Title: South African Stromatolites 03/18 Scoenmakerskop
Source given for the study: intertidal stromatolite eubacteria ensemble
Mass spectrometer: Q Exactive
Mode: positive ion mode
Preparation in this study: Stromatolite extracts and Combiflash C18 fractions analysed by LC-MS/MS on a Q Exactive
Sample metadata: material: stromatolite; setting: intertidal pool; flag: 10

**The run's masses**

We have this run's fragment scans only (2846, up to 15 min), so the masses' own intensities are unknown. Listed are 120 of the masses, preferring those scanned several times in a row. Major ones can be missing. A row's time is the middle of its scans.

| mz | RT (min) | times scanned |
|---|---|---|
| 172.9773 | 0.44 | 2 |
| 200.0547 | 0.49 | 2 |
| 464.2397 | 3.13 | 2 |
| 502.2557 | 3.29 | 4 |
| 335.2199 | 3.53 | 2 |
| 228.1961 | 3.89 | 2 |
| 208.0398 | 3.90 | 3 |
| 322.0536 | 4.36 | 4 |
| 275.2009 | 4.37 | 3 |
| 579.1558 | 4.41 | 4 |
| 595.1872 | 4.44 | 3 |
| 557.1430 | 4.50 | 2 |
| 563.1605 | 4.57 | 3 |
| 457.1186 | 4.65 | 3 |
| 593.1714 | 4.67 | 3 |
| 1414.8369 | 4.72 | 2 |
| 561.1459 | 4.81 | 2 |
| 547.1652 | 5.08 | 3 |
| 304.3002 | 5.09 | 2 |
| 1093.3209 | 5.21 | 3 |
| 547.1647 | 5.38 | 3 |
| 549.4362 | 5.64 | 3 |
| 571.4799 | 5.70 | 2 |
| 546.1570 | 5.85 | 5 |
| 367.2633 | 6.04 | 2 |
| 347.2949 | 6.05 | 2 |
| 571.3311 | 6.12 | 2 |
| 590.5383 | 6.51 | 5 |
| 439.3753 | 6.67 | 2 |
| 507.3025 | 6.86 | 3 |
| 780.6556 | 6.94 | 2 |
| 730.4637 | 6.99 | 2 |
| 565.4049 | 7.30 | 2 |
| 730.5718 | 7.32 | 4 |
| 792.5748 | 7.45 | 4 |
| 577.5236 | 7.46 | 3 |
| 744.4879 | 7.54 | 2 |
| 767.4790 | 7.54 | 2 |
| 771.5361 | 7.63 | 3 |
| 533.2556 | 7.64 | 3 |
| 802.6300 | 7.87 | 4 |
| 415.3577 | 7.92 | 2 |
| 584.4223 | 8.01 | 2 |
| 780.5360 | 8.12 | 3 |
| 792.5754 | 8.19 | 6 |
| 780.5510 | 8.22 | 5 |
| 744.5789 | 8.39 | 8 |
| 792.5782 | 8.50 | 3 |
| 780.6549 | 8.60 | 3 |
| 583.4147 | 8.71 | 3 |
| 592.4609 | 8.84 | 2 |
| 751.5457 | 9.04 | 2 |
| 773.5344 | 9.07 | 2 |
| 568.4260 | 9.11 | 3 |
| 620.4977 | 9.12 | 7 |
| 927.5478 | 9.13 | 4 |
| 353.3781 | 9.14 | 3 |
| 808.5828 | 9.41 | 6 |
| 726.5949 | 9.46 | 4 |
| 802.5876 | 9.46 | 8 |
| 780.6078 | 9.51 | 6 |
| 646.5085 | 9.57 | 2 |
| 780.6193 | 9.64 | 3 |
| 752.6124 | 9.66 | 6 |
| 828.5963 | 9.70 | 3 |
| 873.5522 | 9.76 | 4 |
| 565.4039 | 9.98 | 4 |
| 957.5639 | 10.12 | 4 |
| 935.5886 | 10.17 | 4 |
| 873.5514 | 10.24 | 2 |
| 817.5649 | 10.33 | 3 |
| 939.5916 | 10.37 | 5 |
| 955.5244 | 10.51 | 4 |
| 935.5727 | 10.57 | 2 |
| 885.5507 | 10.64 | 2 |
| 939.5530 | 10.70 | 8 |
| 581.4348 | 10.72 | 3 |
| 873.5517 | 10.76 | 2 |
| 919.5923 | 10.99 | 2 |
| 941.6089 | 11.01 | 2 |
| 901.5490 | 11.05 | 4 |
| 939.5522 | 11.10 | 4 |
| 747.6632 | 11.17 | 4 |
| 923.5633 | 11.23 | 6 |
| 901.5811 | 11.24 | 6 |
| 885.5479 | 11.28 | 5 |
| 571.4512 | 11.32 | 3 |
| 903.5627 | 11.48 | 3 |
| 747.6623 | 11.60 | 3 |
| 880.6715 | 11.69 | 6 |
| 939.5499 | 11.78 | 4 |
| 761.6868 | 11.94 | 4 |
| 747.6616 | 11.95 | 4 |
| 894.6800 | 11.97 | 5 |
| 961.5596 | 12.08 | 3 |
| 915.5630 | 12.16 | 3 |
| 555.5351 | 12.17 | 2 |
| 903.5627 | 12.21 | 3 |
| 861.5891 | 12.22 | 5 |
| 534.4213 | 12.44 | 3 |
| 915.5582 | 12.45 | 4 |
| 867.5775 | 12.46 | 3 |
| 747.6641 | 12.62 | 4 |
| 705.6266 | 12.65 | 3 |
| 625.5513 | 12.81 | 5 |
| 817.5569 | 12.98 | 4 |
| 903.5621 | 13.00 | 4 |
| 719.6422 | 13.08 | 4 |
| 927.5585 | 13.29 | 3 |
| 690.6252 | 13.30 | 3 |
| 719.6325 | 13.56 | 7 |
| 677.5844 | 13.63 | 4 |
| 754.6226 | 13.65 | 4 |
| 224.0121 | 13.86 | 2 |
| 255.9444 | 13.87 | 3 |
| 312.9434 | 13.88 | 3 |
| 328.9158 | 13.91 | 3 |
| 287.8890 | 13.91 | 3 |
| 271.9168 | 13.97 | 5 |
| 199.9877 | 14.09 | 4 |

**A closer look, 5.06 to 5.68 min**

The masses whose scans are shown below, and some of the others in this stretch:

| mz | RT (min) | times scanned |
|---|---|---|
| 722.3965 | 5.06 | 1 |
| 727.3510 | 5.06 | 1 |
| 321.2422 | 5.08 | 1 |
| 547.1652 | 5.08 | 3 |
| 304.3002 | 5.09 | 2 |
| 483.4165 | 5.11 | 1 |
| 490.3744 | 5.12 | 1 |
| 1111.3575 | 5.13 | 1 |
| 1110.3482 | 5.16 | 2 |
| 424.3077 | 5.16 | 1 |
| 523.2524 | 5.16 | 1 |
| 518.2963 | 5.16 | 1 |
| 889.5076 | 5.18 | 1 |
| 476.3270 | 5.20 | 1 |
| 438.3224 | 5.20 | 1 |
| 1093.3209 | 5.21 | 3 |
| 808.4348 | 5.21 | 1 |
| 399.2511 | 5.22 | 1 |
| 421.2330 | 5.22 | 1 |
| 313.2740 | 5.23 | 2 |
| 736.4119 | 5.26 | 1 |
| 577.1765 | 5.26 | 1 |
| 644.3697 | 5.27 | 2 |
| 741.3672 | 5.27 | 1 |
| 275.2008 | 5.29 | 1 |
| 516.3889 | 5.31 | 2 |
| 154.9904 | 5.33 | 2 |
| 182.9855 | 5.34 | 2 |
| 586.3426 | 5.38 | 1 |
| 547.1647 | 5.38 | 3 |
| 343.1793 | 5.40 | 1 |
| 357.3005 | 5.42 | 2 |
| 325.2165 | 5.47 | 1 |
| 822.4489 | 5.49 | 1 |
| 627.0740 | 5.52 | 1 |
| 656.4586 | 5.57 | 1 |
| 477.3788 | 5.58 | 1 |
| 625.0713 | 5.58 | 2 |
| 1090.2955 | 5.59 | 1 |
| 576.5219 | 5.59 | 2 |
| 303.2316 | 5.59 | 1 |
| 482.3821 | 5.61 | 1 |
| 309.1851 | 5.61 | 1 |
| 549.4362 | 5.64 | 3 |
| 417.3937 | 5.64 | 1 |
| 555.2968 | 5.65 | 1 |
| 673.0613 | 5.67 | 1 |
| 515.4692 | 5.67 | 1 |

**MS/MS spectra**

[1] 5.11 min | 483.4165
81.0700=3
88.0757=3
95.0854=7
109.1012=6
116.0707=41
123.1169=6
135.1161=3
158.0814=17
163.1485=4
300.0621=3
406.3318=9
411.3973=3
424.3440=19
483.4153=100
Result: Ion formula probably C28H55N2O4+. Confidence 0.70. Likely class: Carboxylic acids and derivatives.

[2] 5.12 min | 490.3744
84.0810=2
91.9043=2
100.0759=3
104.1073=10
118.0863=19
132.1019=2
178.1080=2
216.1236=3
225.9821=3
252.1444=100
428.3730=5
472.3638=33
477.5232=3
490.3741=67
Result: Fragment formulas: 472.3638 C26H50NO6+, 252.1444 C10H22NO6+, 118.0863 C5H12NO2+, 104.1073 C5H14NO+. Ion formula probably C26H52NO7+. Confidence 0.90.

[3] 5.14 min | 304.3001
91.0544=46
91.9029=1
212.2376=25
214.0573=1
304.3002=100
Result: Ion formula C21H38N+; adduct and structure open. Confidence 1.00. Likely class: Benzene and substituted derivatives.

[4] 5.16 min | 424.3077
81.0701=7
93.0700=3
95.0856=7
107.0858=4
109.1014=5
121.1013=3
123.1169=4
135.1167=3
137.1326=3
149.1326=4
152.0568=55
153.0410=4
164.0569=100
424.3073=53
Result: Fragments: 164.0569 C6H6N5O+, 152.0568 C5H6N5O+, 95.0856 C7H11+, 81.0701 C6H9+. Ion formula probably C25H38N5O+. Confidence 0.54.
Chance of each structure for C25H37N5O [M+H]+: C=C1CCCC2C1(C)CCC(C)C2(C)CCC1(C)CCn2cnc3ncnc(c32)N1O 0.17; C=C1CCC2C(C)(C)CCCC2(C)C1CCC(C)=CCn1c(=O)[nH]c2ncnc(N)c21 (in silico) 0.06; not listed 0.77

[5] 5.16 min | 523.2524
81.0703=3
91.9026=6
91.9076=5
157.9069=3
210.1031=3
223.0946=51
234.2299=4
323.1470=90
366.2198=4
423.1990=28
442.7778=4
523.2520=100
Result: Peaks explained: 423.1990 C20H32NaO8+, 323.1470 C15H24NaO6+, 223.0946 C10H16NaO4+. Ion C25H40NaO10+, likely [M+Na]+ of C25H40O10; structure open. Confidence 0.96.
Chance of each structure for C25H40O10 [M+Na]+: CCC1CC(=O)OC(CC)CC(=O)OC(CC)CC(=O)OC(CC)CC(=O)OC(CC)CC(=O)O1 0.12; CC1OC(=O)C(C)C(C)OC(=O)C(C)C(C)OC(=O)C(C)C(C)OC(=O)C(C)C(C)OC(=O)C1C (in silico) 0.05; CCCC1OC(=O)C(CCC)OC(=O)C(CCC)OC(=O)C(CCC)OC(=O)C(CCC)OC1=O (in silico) 0.03; not listed 0.80

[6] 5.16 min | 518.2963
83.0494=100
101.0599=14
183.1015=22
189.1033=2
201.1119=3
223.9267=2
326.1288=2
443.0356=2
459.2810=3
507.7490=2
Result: Comes out with scan 5, and the two masses fit one molecule, C25H40O10, as [M+Na]+ there and [M+NH4]+ here. The ion is then C25H44NO10+.

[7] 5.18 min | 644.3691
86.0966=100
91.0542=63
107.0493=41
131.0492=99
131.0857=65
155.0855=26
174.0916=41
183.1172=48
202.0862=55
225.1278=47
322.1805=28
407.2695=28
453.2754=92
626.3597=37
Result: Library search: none. Tentative formulas, best first: C36H55NO7P+, score 0.23. Neutral losses: H2O to 626.3597. Fragments with one fitting formula: 155.0855 C12H11+, 131.0857 C10H11+, 107.0493 C7H7O+, 91.0542 C7H7+, 86.0966 C5H12N+. Often a marker: 91.0542 (benzyl or tropylium), 86.0966 (leucine or isoleucine immonium); isomers are possible.

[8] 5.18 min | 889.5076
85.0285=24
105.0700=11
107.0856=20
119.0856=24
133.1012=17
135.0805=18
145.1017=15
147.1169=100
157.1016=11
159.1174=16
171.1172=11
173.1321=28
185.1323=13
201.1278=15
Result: Assigned ions: 173.1321 C13H17+, 147.1169 C11H15+, 135.0805 C9H11O+, 119.0856 C9H11+, 107.0856 C8H11+, 85.0285 C4H5O2+. Ion C52H73O12+, likely [M+H]+ of C52H72O12; structure open. Confidence 0.96. Likely class: Prenol lipids.
Chance of each structure for C52H72O12 [M+H]+: astaxanthin dirhamnoside, CC(C=CC=C(C)C=CC1=C(C)C(=O)C(OC2OC(C)C(O)C(O)C2O)CC1(C)C)=CC=CC=C(C)C=CC=C(C)C=CC1=C(C)C(=O)C(OC2OC(C)C(O)C(O)C2O)CC1(C)C 0.19; not listed 0.81

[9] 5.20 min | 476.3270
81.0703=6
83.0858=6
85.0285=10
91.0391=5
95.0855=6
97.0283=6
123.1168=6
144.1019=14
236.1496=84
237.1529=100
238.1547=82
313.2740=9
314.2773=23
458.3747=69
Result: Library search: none. No formula scored well. Fragments with one fitting formula: 144.1019 C7H14NO2+, 123.1168 C9H15+, 95.0855 C7H11+, 85.0285 C4H5O2+, 83.0858 C6H11+.

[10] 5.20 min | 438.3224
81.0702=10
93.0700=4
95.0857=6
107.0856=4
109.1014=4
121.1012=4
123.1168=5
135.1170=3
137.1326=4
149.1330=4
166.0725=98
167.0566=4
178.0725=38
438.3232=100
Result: Ion C26H40N5O+, likely [M+H]+ of C26H39N5O; structure open. Confidence 0.98. Likely class: Prenol lipids.
Chance of each structure for C26H39N5O [M+H]+: C=C1CCC2C(C)(C)CCCC2(C)C1CCC(C)=CCn1c(=O)n(C)c2ncnc(N)c21 0.10; CC(=CCn1c(=O)n(C)c2ncnc(N)c21)CCC1(C)C(C)CCC2(C)C(C)=CCCC21 0.09; C=C1CCC2C(C)(C)CCCC2(C)C1CCC(C)=CCn1c[n+](C)c2ncnc(N[O-])c21 0.04; not listed 0.77

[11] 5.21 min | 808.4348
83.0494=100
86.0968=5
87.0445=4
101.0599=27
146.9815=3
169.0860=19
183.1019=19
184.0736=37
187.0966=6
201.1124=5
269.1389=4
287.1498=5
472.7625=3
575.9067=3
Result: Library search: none. No formula scored well. Fragments with one fitting formula: 101.0599 C5H9O2+, 83.0494 C5H7O+.

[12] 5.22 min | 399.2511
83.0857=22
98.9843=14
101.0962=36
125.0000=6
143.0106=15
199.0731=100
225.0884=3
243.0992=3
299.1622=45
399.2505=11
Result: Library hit: Tri(butoxyethyl)phosphate; C18H39O7P; [M+H]+; CCCCOCCOP(=O)(OCCOCCCC)OCCOCCCC. Class: Organic acids and derivatives > Organic phosphoric acids and derivatives.

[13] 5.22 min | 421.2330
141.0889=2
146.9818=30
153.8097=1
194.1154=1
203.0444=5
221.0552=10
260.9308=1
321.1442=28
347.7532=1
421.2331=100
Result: Comes out with scan 12, and together they fit one molecule, C18H39O7P, as [M+H]+ there and [M+Na]+ here. The ion is then C18H39NaO7P+.
Chance of each structure for C18H39O7P [M+Na]+: Tri(butoxyethyl)phosphate, CCCCOCCOP(=O)(OCCOCCCC)OCCOCCCC 0.14; not listed 0.86

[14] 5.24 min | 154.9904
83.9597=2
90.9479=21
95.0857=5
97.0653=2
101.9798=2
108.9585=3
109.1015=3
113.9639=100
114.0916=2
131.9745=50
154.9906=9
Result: Reads as iron adduct ion (FeC4H7N2O+). Confidence 0.92.

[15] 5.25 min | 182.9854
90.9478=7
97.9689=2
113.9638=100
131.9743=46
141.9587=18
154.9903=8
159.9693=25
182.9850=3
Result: Reads as inorganic or metal-containing ion. Confidence 0.80.

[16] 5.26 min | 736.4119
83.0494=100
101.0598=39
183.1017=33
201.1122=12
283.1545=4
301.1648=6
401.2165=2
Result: Ion formula probably C35H62NO15+. Confidence 0.66.

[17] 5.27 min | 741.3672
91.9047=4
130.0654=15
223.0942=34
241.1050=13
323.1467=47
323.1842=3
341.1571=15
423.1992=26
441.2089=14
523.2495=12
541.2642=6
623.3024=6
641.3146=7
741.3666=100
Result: Ion C35H58NaO15+, likely [M+Na]+ of C35H58O15; structure open. Confidence 0.83.

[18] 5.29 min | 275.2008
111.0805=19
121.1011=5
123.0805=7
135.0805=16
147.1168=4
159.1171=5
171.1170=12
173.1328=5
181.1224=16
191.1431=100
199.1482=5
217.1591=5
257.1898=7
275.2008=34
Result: Ion formula C18H27O2+; adduct and structure open. Confidence 1.00.

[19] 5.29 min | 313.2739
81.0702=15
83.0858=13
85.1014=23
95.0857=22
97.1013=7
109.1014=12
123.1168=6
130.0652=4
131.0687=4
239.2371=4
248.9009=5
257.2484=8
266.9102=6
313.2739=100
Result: Fragments: 95.0857 C7H11+, 85.1014 C6H13+, 81.0702 C6H9+. Ion formula C19H37O3+; adduct and structure open. Confidence 1.00. Likely class: Glycerolipids.

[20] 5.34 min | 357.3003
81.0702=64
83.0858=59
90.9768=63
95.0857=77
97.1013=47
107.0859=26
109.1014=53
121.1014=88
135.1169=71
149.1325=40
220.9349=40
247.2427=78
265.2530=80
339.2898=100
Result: Peaks explained: 339.2898 C21H39O3+, 265.2530 C18H33O+, 247.2427 C18H31+, 121.1014 C9H13+. [M+H]+ of MG 18:1, C21H40O4; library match, given at the level the spectrum supports. Class: monoacylglycerol.

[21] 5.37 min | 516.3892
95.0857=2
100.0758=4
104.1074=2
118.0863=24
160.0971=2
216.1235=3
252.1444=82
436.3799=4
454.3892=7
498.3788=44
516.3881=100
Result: Assigned ions: 498.3788 C28H52NO6+, 252.1444 C10H22NO6+. [M+H]+ of C28H53NO7; a weak lead is LDGCC 18:1, CCCCCCCCC=CCCCCCCCC(=O)OCC(O)COC(OCC[N+](C)(C)C)C(=O)[O-] or something close to it. Confidence 0.70.
Chance of each structure for C28H53NO7 [M+H]+: LDGCC 18:1, CCCCCCCCC=CCCCCCCCC(=O)OCC(O)COC(OCC[N+](C)(C)C)C(=O)[O-] 0.19; not listed 0.81

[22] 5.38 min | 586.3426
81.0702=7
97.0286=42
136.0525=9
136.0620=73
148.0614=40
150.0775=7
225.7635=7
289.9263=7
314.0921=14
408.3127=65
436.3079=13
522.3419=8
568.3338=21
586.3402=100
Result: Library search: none. No formula scored well. Neutral losses: H2O to 568.3338. Fragments with one fitting formula: 150.0775 C6H8N5+, 136.0620 C5H6N5+, 97.0286 C5H5O2+, 81.0702 C6H9+. Often a marker: 136.0620 (protonated adenine); isomers are possible.

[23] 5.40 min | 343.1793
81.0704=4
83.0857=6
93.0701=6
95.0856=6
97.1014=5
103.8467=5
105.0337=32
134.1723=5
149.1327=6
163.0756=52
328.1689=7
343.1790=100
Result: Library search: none. No formula scored well. Fragments with one fitting formula: 149.1327 C11H17+, 97.1014 C7H13+, 95.0856 C7H11+, 93.0701 C7H9+, 83.0857 C6H11+.

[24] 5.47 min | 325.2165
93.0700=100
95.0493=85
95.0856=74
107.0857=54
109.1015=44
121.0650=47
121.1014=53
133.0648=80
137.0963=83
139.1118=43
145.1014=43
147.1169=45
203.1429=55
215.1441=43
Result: Ion formula C22H29O2+; adduct and structure open. Confidence 1.00.

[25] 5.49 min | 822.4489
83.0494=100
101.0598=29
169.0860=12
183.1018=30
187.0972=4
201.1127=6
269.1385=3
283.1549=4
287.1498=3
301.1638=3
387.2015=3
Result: Ion formula probably C39H68NO17+. Confidence 0.51.

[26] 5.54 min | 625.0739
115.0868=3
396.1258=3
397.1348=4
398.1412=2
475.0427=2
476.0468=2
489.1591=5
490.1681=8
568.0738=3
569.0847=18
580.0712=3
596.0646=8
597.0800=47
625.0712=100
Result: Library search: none. No formula scored well. Neutral losses: CO to 597.0800. Fragments with one fitting formula: 115.0868 C5H11N2O+.

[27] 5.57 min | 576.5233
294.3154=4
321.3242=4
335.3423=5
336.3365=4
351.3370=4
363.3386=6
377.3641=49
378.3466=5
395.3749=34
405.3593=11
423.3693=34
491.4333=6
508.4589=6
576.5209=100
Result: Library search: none. No formula scored well. Neutral losses: C5H8 to 508.4589.

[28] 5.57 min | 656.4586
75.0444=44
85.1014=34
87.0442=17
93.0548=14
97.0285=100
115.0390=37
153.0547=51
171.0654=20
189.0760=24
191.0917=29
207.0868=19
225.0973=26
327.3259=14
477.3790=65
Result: Ion C32H66NO12+, likely [M+NH4]+ of C32H62O12; structure open. Confidence 0.98.

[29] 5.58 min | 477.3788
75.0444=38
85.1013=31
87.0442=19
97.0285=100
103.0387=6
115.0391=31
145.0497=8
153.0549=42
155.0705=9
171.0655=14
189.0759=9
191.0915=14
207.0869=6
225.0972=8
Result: Assigned product ions: 153.0549 C8H9O3+, 115.0391 C5H7O3+, 97.0285 C5H5O2+, 87.0442 C4H7O2+, 85.1013 C6H13+, 75.0444 C3H7O2+. Ion formula C26H53O7+; adduct and structure open. Confidence 0.97. Likely class: Glycerolipids.

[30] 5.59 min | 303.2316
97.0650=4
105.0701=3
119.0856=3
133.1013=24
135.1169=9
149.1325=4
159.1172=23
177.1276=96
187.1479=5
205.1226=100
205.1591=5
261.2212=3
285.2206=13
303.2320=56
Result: Peaks explained: 205.1226 C13H17O2+, 177.1276 C12H17O+, 133.1013 C10H13+. Ion formula C20H31O2+; adduct and structure open. Confidence 0.99.

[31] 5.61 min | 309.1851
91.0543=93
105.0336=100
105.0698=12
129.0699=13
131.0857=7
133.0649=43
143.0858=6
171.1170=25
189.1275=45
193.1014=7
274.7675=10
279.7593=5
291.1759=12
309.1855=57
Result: Fragment formulas: 189.1275 C13H17O+, 133.0649 C9H9O+, 105.0336 C7H5O+, 91.0543 C7H7+. Ion C21H25O2+, likely [M+H]+ of C21H24O2; structure open. Confidence 0.92.

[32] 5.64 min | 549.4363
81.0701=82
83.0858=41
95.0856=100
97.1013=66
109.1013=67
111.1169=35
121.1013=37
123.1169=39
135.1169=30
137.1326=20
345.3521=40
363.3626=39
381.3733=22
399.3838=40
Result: Peaks explained: 109.1013 C8H13+, 95.0856 C7H11+, 81.0701 C6H9+. Ion C30H61O8+, likely [M+H]+ of C30H60O8; structure open. Confidence 0.95.

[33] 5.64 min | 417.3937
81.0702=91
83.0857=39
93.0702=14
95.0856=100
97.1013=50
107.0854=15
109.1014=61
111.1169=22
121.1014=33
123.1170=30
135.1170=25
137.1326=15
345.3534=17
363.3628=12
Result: Ion C25H53O4+, likely [M+H]+ of C25H52O4; structure open. Confidence 0.97. Likely class: Fatty Acyls.

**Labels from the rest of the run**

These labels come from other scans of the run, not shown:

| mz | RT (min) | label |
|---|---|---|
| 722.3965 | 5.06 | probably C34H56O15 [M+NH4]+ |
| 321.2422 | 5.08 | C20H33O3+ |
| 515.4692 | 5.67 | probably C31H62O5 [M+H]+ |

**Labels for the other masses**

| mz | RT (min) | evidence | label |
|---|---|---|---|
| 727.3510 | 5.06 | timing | probably [M+Na]+ of the molecule that gives 722.3965 (C34H56O15) |
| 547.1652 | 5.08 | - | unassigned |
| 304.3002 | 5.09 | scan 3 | C21H38N+ |
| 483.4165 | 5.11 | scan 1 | tentatively C28H55N2O4+ |
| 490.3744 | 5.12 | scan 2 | tentatively C26H52NO7+ |
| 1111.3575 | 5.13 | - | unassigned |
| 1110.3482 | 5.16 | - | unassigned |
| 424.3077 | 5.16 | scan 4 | tentatively C25H38N5O+ |
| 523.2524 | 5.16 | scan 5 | probably C25H40O10 [M+Na]+ |
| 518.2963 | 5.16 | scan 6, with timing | probably [M+NH4]+ of the molecule that gives 523.2524 (C25H40O10) |
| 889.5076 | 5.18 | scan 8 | probably C52H72O12 [M+H]+ |
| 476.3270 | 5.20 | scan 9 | unassigned |
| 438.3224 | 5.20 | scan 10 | probably C26H39N5O [M+H]+ |
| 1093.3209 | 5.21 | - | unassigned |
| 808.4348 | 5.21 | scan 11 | unassigned |
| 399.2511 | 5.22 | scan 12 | putatively Tri(butoxyethyl)phosphate, C18H39O7P [M+H]+, usually a lab contaminant |
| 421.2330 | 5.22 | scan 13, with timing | probably [M+Na]+ of the molecule that gives 399.2511 (putatively Tri(butoxyethyl)phosphate), usually a lab contaminant |
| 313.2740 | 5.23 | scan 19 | C19H37O3+ |
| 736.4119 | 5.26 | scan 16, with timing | probably [M+NH4]+ of the molecule that gives 741.3672 (C35H58O15) |
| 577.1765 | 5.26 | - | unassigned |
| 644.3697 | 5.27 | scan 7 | unassigned |
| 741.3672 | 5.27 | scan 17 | probably C35H58O15 [M+Na]+ |
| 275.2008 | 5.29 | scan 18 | C18H27O2+ |
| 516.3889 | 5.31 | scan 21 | tentatively LDGCC 18:1 or an isomer, C28H53NO7 [M+H]+ |
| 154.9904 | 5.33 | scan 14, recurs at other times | probably an iron adduct ion (perhaps background, or a peak's tail) |
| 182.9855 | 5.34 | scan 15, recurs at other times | probably an inorganic or metal-containing ion (perhaps background, or a peak's tail) |
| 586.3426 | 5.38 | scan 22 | unassigned |
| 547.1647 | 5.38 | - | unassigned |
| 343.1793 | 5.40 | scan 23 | unassigned |
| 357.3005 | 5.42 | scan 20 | putatively MG 18:1, C21H40O4 [M+H]+ |
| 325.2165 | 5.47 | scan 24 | C22H29O2+ |
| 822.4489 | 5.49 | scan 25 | tentatively C39H68NO17+ |
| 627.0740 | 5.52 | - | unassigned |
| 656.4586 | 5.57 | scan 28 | probably C32H62O12 [M+NH4]+ |
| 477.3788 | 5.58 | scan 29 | C26H53O7+ |
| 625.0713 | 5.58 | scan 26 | unassigned |
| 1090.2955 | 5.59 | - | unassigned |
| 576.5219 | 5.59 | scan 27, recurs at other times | unassigned (perhaps background, or a peak's tail) |
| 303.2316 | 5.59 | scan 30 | C20H31O2+ |
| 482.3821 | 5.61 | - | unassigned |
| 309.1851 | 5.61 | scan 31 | probably C21H24O2 [M+H]+ |
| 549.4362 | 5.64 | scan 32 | probably C30H60O8 [M+H]+ |
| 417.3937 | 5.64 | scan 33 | probably C25H52O4 [M+H]+ |
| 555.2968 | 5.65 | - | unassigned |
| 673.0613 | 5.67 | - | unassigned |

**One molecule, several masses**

- At 5.06 min, 2 masses probably come from one molecule, C34H56O15: 722.3965 [M+NH4]+ and 727.3510 [M+Na]+.
- At 5.16 min, 2 masses probably come from one molecule, C25H40O10: 523.2524 [M+Na]+ and 518.2963 [M+NH4]+.
- At 5.22 min, 2 masses probably come from one molecule, putatively Tri(butoxyethyl)phosphate (C18H39O7P), usually a lab contaminant: 399.2511 [M+H]+ and 421.2330 [M+Na]+.
- At 5.27 min, 2 masses probably come from one molecule, C35H58O15: 741.3672 [M+Na]+ and 736.4119 [M+NH4]+.